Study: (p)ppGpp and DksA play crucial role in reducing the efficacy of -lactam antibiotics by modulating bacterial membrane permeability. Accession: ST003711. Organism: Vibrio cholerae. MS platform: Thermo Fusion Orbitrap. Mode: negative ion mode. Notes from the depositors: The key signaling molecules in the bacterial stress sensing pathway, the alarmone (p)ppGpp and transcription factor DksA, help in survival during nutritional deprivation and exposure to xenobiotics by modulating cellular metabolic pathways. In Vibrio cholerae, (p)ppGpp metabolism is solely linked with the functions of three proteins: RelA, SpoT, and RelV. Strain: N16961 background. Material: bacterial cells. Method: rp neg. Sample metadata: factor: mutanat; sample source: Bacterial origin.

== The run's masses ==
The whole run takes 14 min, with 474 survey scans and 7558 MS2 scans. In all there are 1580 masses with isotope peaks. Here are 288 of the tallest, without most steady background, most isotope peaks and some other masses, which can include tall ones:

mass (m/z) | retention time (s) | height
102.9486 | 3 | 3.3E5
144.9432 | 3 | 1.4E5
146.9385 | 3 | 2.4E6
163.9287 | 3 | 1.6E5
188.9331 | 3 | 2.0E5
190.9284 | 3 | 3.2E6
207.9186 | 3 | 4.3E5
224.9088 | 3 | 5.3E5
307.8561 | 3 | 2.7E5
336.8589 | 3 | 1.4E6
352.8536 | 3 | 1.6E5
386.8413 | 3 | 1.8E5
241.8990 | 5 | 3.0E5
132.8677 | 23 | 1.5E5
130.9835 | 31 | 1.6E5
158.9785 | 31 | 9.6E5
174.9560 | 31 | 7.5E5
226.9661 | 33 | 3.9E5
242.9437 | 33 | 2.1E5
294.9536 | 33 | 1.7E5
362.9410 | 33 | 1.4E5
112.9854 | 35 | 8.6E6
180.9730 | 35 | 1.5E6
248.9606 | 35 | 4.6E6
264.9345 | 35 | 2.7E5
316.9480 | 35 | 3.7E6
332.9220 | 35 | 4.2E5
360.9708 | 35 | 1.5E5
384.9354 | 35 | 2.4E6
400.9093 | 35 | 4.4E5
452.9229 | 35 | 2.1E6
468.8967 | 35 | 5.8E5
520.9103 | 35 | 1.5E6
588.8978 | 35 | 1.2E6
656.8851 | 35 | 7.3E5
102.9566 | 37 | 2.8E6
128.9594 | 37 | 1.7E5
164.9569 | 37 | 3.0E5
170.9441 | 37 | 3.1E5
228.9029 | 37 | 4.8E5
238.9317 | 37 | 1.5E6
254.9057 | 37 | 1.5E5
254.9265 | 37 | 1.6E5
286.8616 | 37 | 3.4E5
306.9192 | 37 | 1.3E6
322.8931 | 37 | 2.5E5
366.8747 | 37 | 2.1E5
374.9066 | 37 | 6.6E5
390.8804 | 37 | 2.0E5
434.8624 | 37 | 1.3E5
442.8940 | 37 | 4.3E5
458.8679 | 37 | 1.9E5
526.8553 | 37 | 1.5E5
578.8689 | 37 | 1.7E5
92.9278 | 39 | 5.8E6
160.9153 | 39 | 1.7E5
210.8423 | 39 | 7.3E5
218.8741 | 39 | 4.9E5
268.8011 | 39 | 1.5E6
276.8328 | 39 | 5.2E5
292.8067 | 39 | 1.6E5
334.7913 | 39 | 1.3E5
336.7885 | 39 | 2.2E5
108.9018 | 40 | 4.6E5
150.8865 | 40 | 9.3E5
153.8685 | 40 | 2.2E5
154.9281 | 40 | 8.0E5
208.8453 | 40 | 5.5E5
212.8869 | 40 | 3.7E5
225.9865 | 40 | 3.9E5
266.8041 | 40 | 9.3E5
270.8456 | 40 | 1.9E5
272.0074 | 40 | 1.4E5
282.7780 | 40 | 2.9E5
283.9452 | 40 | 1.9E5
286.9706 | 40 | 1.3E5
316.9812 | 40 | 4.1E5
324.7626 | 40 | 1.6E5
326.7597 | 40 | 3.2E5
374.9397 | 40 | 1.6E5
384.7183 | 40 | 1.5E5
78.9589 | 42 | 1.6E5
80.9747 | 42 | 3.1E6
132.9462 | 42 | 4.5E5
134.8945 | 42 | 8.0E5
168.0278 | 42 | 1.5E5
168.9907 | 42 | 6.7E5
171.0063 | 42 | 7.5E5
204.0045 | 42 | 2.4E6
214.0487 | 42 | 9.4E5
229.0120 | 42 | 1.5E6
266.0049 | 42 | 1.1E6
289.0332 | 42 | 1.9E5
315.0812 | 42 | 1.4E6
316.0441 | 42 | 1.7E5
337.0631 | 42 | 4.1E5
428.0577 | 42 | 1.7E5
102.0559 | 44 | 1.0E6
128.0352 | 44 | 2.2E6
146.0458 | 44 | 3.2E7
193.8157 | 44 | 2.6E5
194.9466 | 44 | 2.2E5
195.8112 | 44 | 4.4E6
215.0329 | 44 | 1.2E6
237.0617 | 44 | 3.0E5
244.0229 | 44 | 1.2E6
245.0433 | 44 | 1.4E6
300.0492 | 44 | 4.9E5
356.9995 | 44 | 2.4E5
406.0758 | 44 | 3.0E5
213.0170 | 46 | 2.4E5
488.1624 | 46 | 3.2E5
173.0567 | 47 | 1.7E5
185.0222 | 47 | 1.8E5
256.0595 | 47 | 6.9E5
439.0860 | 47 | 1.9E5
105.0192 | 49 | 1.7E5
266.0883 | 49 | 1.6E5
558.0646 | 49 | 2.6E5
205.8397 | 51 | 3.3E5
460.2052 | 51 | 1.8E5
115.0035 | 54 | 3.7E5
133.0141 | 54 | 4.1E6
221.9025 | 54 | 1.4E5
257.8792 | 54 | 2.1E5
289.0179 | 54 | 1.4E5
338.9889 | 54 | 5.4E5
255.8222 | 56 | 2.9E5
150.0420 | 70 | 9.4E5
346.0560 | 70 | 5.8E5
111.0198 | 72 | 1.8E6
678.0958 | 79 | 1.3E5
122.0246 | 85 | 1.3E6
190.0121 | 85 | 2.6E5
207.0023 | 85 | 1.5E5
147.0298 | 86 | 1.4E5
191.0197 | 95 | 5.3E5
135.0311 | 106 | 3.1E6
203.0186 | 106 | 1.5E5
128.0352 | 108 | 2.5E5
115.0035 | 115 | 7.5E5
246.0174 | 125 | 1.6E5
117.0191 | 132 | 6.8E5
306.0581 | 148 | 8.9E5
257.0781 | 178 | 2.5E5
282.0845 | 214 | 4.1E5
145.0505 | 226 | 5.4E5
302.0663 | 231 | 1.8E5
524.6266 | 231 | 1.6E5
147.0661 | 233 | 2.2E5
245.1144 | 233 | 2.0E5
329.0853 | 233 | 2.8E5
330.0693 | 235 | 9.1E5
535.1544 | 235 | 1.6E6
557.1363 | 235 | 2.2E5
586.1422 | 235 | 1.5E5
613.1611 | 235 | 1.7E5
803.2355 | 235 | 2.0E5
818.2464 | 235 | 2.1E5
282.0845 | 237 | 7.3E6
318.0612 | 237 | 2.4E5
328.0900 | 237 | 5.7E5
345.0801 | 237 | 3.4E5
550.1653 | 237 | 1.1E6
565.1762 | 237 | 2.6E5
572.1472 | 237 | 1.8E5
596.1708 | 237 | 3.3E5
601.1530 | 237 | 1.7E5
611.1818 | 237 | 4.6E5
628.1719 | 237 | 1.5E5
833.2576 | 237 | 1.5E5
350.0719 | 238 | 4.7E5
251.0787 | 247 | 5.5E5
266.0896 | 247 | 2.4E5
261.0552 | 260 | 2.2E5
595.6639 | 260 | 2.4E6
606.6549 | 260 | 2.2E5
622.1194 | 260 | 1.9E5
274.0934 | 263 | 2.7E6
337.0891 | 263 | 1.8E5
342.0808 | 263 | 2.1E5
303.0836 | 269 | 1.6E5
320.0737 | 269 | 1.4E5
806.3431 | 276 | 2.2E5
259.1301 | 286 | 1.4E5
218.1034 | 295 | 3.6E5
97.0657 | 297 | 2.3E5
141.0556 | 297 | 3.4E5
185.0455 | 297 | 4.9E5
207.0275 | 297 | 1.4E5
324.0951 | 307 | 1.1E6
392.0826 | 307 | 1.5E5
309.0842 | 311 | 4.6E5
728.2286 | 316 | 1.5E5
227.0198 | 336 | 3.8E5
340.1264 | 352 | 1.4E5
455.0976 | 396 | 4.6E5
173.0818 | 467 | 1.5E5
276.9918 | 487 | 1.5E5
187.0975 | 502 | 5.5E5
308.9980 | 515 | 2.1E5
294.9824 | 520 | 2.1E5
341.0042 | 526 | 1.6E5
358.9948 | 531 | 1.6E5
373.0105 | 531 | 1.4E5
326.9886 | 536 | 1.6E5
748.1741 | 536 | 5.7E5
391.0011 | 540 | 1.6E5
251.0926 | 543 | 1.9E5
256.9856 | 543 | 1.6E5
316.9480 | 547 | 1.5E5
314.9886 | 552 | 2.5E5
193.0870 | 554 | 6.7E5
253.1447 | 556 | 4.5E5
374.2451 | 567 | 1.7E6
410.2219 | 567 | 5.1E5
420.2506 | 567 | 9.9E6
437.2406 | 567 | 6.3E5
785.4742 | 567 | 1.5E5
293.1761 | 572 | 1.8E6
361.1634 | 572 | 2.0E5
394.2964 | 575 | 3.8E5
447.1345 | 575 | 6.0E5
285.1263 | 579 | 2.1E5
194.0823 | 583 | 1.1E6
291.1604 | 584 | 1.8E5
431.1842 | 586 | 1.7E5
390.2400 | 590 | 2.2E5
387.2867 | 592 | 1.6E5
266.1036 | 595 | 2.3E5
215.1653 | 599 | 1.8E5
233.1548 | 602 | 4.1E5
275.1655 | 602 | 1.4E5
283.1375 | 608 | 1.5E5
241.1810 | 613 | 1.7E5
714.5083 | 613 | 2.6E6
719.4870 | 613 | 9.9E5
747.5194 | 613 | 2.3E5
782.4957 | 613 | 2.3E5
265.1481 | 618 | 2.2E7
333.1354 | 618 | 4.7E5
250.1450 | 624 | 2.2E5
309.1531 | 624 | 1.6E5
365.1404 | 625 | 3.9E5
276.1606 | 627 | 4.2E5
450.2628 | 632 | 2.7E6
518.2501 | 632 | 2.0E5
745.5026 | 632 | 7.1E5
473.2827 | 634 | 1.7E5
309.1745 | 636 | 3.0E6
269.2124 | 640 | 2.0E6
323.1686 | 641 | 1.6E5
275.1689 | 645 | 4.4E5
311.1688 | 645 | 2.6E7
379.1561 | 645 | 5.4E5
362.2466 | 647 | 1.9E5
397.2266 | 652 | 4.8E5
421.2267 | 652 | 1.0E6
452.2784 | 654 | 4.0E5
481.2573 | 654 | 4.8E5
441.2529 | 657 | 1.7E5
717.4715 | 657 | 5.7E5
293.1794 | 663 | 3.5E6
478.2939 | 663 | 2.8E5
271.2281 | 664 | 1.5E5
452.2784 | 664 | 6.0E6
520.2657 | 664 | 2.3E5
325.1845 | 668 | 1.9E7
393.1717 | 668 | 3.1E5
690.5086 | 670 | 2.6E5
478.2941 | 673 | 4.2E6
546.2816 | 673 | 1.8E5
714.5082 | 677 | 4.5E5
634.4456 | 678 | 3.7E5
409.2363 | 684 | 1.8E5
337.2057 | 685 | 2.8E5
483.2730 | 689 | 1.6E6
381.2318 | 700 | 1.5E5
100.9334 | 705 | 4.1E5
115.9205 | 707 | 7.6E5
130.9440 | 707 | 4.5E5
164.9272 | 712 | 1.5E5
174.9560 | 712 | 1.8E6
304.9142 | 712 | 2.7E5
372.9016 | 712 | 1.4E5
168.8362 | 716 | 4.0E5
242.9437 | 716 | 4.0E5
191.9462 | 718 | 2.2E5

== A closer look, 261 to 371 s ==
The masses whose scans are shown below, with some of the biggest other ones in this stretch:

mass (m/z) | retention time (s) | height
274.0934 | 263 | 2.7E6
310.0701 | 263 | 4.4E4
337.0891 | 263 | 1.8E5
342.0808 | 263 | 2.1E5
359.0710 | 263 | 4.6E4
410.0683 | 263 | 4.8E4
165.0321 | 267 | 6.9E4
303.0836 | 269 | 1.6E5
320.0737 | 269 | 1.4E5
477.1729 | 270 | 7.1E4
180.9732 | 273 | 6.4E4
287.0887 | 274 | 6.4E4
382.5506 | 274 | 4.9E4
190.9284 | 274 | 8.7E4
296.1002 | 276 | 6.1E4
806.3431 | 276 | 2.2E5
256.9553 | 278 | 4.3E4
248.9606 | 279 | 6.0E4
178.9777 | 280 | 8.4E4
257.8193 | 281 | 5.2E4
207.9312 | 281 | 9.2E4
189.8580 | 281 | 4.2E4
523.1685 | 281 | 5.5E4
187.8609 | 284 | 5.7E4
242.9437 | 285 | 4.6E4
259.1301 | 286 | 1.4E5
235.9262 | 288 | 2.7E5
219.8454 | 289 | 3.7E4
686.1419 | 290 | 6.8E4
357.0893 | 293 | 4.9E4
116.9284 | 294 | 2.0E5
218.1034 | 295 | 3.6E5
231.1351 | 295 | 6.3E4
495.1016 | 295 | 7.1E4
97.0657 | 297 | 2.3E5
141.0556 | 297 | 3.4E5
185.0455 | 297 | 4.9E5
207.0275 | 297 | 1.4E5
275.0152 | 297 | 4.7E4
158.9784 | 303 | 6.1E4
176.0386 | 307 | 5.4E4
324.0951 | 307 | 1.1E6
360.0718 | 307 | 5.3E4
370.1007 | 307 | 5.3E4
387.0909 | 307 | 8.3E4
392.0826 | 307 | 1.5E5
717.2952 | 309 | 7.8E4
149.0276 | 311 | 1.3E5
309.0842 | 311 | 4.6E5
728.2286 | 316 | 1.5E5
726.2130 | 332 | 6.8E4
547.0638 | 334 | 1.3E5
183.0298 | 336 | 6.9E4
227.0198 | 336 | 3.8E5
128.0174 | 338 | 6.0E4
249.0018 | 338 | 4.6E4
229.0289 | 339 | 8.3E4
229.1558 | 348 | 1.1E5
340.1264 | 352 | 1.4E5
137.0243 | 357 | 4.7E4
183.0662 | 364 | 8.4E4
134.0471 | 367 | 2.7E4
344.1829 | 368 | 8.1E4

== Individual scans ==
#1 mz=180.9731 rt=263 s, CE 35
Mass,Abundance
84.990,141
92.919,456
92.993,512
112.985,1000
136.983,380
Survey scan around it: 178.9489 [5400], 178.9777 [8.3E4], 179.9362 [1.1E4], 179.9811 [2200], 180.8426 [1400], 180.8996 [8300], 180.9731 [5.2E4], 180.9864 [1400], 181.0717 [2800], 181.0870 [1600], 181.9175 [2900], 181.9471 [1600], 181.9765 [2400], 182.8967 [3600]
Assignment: [M-H+HCOONa]- of C2HF3O2, probably Trifluoroacetic acid, O=C(O)C(F)(F)F. This ion alone may not settle the call. Confidence 0.76.
Annotated peaks:
  84.990 CF3O- (loss of C2HNaO3)
  112.985 C2F3O2- (loss of CHNaO2)
  136.983 C2HF3NaO2- (loss of CO2)

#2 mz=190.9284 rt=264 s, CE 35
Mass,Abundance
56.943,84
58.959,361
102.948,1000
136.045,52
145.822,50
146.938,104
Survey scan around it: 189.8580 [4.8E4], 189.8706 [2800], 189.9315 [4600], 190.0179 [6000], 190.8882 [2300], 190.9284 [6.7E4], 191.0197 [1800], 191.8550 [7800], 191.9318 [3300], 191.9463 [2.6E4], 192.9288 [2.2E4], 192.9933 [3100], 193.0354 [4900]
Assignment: Likely inorganic or metal-containing ion. Confidence 0.80.

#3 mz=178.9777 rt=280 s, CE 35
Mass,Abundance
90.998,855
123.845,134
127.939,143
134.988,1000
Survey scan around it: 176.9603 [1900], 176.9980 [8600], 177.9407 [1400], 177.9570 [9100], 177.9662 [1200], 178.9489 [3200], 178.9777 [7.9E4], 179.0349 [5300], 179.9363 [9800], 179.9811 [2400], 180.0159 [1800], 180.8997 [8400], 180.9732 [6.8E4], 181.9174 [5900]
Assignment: Likely inorganic or metal-containing ion. Confidence 0.65.

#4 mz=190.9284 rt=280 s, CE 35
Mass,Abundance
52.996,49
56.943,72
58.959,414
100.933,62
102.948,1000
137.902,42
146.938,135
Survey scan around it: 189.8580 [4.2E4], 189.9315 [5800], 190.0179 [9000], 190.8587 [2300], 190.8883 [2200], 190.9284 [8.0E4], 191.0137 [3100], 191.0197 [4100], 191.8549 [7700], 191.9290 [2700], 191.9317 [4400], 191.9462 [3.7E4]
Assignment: Likely inorganic or metal-containing ion. Confidence 0.80.

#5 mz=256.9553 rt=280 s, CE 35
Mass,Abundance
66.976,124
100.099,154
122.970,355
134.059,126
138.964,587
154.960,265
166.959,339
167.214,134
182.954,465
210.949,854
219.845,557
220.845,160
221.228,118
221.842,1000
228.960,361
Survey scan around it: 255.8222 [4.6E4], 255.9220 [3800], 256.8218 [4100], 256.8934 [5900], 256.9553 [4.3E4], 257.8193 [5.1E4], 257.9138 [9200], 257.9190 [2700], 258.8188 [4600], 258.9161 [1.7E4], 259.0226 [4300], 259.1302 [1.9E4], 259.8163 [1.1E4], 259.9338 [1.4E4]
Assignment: Likely inorganic or metal-containing ion. Confidence 0.80.

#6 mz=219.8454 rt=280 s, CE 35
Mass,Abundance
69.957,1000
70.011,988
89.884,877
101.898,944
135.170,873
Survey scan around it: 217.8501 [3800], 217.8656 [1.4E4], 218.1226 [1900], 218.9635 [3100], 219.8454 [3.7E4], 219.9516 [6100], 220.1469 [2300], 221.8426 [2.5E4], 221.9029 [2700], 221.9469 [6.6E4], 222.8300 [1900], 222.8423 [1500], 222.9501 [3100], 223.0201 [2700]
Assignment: Likely inorganic or metal-containing ion. Confidence 0.65.

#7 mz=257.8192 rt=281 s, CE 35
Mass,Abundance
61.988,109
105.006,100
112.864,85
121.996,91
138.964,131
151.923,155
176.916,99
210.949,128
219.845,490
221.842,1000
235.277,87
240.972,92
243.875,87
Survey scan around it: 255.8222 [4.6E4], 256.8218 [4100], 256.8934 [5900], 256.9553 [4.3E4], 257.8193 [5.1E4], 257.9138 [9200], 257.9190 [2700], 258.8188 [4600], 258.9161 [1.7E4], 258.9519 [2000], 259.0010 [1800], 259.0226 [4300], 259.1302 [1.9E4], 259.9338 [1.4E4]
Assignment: Likely inorganic or metal-containing ion. Confidence 0.80.

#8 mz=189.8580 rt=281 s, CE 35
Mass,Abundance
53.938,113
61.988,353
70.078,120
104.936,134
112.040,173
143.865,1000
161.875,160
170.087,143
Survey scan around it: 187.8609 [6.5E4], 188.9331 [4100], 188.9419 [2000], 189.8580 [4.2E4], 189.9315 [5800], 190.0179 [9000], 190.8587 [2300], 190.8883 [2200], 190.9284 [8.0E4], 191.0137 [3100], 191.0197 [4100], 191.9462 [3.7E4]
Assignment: Likely inorganic or metal-containing ion. This scan alone may not settle the call. Confidence 0.78.

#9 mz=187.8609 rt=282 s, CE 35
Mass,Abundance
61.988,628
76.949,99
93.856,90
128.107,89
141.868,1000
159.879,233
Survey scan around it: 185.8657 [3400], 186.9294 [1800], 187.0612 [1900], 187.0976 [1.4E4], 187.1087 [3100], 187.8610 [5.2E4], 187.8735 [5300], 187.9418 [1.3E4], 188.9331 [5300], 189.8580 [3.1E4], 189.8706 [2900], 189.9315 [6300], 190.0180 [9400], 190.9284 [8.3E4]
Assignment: Likely inorganic or metal-containing ion. This scan alone may not settle the call. Confidence 0.78.

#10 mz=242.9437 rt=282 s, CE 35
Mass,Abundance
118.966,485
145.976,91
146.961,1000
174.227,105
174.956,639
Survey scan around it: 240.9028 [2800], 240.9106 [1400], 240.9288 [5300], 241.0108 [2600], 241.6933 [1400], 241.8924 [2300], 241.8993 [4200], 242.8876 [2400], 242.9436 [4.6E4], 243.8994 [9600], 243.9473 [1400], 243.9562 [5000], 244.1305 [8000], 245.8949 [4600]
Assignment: Likely inorganic or metal-containing ion. This scan alone may not settle the call. Confidence 0.78.

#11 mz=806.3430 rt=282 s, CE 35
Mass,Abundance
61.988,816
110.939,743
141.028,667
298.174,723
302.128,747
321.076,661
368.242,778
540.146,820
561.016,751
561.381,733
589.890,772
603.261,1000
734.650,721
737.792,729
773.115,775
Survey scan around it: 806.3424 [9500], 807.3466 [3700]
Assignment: The ion is C32H52N7O17-. This scan alone may not settle the call. Confidence 0.93.
Annotated peaks:
  302.128 C17H14N6-•
  321.076 C19H13O5-
  368.242 C16H30N7O3-
  540.146 C22H26N3O13-

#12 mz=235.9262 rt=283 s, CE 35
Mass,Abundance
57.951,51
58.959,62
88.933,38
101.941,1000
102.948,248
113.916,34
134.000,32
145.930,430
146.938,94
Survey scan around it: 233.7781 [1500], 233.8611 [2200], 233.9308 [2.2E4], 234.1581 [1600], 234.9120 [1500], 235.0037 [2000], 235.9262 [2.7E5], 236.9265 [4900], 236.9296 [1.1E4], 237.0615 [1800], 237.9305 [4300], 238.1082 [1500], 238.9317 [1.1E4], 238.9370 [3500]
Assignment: Likely inorganic or metal-containing ion. Confidence 0.80.

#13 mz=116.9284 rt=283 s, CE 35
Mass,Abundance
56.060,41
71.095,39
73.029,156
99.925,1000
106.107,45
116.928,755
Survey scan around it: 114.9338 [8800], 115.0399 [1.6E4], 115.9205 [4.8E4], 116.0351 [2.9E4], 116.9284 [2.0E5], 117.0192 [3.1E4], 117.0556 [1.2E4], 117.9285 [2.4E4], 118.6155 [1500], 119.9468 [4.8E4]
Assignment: Likely inorganic or metal-containing ion. This scan alone may not settle the call. Confidence 0.78.

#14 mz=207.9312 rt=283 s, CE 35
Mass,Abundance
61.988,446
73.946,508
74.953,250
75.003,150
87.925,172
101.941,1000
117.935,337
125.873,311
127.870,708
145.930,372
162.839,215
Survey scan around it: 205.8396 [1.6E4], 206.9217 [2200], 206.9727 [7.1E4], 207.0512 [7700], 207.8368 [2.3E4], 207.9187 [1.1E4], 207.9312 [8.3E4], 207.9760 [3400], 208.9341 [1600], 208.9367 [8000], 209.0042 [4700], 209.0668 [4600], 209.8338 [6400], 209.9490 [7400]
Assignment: Likely inorganic or metal-containing ion. Confidence 0.80.

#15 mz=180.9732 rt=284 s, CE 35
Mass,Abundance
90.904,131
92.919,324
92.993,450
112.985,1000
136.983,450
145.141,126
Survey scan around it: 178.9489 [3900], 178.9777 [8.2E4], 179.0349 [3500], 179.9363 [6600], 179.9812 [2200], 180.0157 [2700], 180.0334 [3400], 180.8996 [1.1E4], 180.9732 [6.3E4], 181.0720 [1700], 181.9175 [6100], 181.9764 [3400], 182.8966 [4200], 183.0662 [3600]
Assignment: [M-H+HCOONa]- of C2HF3O2, probably Trifluoroacetic acid, O=C(O)C(F)(F)F. This ion alone may not settle the call. Confidence 0.74.
Annotated peaks:
  112.985 C2F3O2- (loss of CHNaO2)
  136.983 C2HF3NaO2- (loss of CO2)

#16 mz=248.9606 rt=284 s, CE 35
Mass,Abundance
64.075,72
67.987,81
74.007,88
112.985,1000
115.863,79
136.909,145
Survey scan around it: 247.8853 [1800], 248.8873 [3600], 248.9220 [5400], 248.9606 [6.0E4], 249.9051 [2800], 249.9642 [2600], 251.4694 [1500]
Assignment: Likely inorganic or metal-containing ion. Confidence 0.65.

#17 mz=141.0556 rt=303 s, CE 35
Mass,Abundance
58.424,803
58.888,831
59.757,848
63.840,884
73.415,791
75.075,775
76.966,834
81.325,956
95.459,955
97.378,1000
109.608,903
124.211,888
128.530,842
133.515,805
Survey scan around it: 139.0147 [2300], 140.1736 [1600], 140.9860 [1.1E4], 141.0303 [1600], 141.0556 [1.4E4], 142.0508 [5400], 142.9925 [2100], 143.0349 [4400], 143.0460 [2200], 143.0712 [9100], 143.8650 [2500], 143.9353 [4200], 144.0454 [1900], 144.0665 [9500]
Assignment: Ion formula probably C7H9O3-. This scan alone may not settle the call. Much of the strong signal is not assigned to this ion.

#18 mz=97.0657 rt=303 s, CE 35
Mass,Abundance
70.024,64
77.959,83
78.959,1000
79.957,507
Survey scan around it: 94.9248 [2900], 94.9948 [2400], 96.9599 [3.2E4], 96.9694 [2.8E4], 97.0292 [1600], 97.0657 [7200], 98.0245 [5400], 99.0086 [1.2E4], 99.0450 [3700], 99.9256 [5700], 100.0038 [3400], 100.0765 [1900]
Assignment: Ion formula probably C6H9O-. May be an in-source fragment. Much of the strong signal is not assigned to this ion. The spectrum may be mixed.

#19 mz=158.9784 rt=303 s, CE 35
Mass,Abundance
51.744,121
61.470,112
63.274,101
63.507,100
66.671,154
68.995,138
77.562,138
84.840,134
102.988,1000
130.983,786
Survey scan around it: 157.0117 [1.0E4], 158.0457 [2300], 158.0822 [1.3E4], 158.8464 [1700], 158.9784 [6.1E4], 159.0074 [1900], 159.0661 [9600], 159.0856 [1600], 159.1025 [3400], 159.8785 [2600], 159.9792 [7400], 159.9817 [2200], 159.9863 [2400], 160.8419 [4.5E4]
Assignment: Reads as magnesium adduct ion (MgC3H3O6-). This scan alone may not settle the call. Confidence 0.84.

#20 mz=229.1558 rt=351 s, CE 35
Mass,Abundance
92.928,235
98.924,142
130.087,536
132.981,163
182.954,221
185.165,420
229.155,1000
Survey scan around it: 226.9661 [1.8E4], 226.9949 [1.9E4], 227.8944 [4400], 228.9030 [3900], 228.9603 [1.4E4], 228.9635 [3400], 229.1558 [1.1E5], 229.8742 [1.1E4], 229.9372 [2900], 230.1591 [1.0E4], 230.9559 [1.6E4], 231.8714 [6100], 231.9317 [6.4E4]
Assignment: C11H21N2O3-; most likely C11H22N2O3 as [M-H]-. No structure assigned. Confidence 0.96.
Annotated peaks:
  130.087 C6H12NO2- (loss of C5H9NO)
  185.165 C10H21N2O- (loss of CO2)
  229.155 precursor
Ranked candidates for C11H22N2O3 [M-H]-:
  0.23 Valylleucine, CC(C)CC(NC(=O)C(N)C(C)C)C(=O)O
  0.13 ValylIsoleucine, CCC(C)C(NC(=O)C(N)C(C)C)C(=O)O
  0.05 2-(5-aminopentanoylamino)-4-methylpentanoic acid, CC(C)CC(NC(=O)CCCCN)C(=O)O
  0.59 none of these

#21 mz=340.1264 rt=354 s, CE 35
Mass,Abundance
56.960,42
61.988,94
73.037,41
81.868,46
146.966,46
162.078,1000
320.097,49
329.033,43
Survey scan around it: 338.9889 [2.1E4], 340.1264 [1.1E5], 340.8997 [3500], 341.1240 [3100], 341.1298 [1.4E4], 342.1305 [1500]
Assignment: The ion is C13H18N5O6-. Confidence 1.00.
Annotated peaks:
  162.078 C7H8N5- (loss of C6H10O6)
Ranked candidates for C12H17N5O4 [M+HCOO]-:
  0.14 N6,N6-Dimethyladenosine, CN(C)c1ncnc2c1ncn2C1OC(CO)C(O)C1O
  0.86 none of these

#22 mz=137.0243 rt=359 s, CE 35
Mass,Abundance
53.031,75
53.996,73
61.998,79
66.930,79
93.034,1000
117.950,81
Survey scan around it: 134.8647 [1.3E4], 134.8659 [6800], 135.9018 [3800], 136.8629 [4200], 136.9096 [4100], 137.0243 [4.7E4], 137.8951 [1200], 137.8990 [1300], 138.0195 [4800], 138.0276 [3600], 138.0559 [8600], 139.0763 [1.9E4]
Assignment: C7H5O3-; most likely C7H6O3 as [M-H]-. No structure assigned. Confidence 0.97.
Annotated peaks:
  93.034 C6H5O- (loss of CO2)
Ranked candidates for C7H6O3 [M-H]-:
  0.33 Salicylic acid, O=C(O)c1ccccc1O
  0.04 4-Hydroxybenzoic acid, O=C(O)c1ccc(O)cc1
  0.63 none of these

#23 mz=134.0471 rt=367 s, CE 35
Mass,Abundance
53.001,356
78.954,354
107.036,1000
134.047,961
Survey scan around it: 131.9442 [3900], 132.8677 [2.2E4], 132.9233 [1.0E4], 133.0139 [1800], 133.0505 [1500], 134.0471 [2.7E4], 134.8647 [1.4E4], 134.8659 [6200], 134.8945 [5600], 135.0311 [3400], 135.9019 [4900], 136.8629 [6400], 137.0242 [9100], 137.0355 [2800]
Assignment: C5H4N5-; most likely C5H5N5 as [M-H]-. No structure assigned. Confidence 0.90.
Annotated peaks:
  107.036 C4H3N4- (loss of HCN)
  134.047 precursor
Ranked candidates for C5H5N5 [M-H]-:
  0.47 Adenine, Nc1nc[nH]c2ncnc1-2
  0.53 none of these

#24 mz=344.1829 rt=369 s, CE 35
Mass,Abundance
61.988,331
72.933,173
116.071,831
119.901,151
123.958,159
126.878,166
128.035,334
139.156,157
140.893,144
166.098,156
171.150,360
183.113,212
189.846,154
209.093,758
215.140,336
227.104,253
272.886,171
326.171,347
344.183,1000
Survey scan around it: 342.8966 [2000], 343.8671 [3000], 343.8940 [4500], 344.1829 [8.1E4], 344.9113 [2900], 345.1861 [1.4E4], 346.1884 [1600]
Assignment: The ion is C15H26N3O6-. Confidence 1.00.
Annotated peaks:
  116.071 C5H10NO2-
  128.035 C5H6NO3-
  166.098 C8H12N3O- (loss of C7H14O5)
  171.150 C9H19N2O- (loss of C6H7NO5)
  183.113 C9H15N2O2- (loss of C6H11NO4)
  209.093 C10H13N2O3- (loss of C5H13NO3)
  215.140 C10H19N2O3- (loss of C5H7NO3)
  227.104 C10H15N2O4- (loss of C5H11NO2)
  326.171 C15H24N3O5- (loss of H2O)
  344.183 precursor

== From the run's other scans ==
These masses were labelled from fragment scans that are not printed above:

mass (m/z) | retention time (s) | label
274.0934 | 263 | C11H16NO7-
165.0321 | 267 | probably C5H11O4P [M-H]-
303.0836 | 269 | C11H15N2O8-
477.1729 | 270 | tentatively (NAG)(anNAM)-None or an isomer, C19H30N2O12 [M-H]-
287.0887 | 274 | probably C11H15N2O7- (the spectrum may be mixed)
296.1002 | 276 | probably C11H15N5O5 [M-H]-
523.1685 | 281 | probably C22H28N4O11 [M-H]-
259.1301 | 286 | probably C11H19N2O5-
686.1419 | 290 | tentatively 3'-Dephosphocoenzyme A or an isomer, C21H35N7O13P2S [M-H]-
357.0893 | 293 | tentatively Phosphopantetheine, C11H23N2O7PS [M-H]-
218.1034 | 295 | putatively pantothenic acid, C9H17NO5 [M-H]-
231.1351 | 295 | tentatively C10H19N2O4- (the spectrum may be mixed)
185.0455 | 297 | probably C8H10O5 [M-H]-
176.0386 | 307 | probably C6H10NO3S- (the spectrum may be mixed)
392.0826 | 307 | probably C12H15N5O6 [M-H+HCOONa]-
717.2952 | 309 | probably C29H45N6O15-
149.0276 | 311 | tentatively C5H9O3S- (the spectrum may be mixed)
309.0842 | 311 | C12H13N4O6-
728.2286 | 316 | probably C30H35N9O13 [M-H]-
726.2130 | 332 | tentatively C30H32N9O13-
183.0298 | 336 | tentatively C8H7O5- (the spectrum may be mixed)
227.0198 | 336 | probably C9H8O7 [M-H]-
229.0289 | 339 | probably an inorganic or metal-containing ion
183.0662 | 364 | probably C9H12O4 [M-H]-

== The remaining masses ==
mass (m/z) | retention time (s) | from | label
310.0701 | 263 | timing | probably [M+Cl]- of the molecule that gives 274.0934 (C11H17NO7)
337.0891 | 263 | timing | probably [M+NO3]- of the molecule that gives 274.0934 (C11H17NO7)
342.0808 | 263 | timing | probably [M-H+HCOONa]- of the molecule that gives 274.0934 (C11H17NO7)
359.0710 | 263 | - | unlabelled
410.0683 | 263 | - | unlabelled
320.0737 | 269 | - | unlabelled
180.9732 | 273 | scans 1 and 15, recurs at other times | likely Trifluoroacetic acid, C2HF3O2 [M-H+HCOONa]-, usually a lab contaminant (perhaps background, or a peak's tail)
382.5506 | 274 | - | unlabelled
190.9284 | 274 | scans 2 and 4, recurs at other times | probably an inorganic or metal-containing ion (perhaps background, or a peak's tail)
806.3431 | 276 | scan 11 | probably C32H52N7O17-
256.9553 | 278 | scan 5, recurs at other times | probably an inorganic or metal-containing ion (perhaps background, or a peak's tail)
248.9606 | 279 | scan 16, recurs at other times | probably an inorganic or metal-containing ion (perhaps background, or a peak's tail)
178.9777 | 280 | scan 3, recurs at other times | probably an inorganic or metal-containing ion (perhaps background, or a peak's tail)
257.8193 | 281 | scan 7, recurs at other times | probably an inorganic or metal-containing ion (perhaps background, or a peak's tail)
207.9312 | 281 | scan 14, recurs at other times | probably an inorganic or metal-containing ion (perhaps background, or a peak's tail)
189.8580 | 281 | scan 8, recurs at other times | probably an inorganic or metal-containing ion (perhaps background, or a peak's tail)
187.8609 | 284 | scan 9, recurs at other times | probably an inorganic or metal-containing ion (perhaps background, or a peak's tail)
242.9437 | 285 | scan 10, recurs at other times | probably an inorganic or metal-containing ion (perhaps background, or a peak's tail)
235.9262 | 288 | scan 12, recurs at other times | probably an inorganic or metal-containing ion (perhaps background, or a peak's tail)
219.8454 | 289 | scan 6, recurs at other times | probably an inorganic or metal-containing ion (perhaps background, or a peak's tail)
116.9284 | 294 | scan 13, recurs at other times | probably an inorganic or metal-containing ion (perhaps background, or a peak's tail)
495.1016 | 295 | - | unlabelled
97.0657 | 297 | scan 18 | tentatively C6H9O- (the spectrum may be mixed)
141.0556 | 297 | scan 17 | tentatively C7H9O3- (the spectrum may be mixed)
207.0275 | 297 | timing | probably [M+Na-2H]- of the molecule that gives 185.0455 (C8H10O5)
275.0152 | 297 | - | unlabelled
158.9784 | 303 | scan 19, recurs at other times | probably a magnesium adduct ion (perhaps background, or a peak's tail)
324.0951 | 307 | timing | probably [M-H]- of the molecule that gives 392.0826 (C12H15N5O6)
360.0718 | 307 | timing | probably [M+Cl]- of the molecule that gives 392.0826 (C12H15N5O6)
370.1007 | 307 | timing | probably [M+HCOO]- of the molecule that gives 392.0826 (C12H15N5O6)
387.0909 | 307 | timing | probably [M+NO3]- of the molecule that gives 392.0826 (C12H15N5O6)
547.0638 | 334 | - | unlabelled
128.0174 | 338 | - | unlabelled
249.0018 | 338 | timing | probably [M+Na-2H]- of the molecule that gives 227.0198 (C9H8O7)
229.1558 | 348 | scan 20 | probably C11H22N2O3 [M-H]-
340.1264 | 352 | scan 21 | C13H18N5O6-
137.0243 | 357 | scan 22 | probably C7H6O3 [M-H]-
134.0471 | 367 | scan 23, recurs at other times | probably C5H5N5 [M-H]- (perhaps background, or a peak's tail)
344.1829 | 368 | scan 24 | C15H26N3O6-

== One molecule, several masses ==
- At 263 s, 4 masses probably come from one molecule, C11H17NO7: 274.0934 [M-H]-, 310.0701 [M+Cl]-, 337.0891 [M+NO3]- and 342.0808 [M-H+HCOONa]-.
- At 297 s, 2 masses probably come from one molecule, C8H10O5: 185.0455 [M-H]- and 207.0275 [M+Na-2H]-.
- At 307 s, 5 masses probably come from one molecule, C12H15N5O6: 392.0826 [M-H+HCOONa]-, 324.0951 [M-H]-, 370.1007 [M+HCOO]-, 360.0718 [M+Cl]- and 387.0909 [M+NO3]-.
- At 336 s, 2 masses probably come from one molecule, C9H8O7: 227.0198 [M-H]- and 249.0018 [M+Na-2H]-.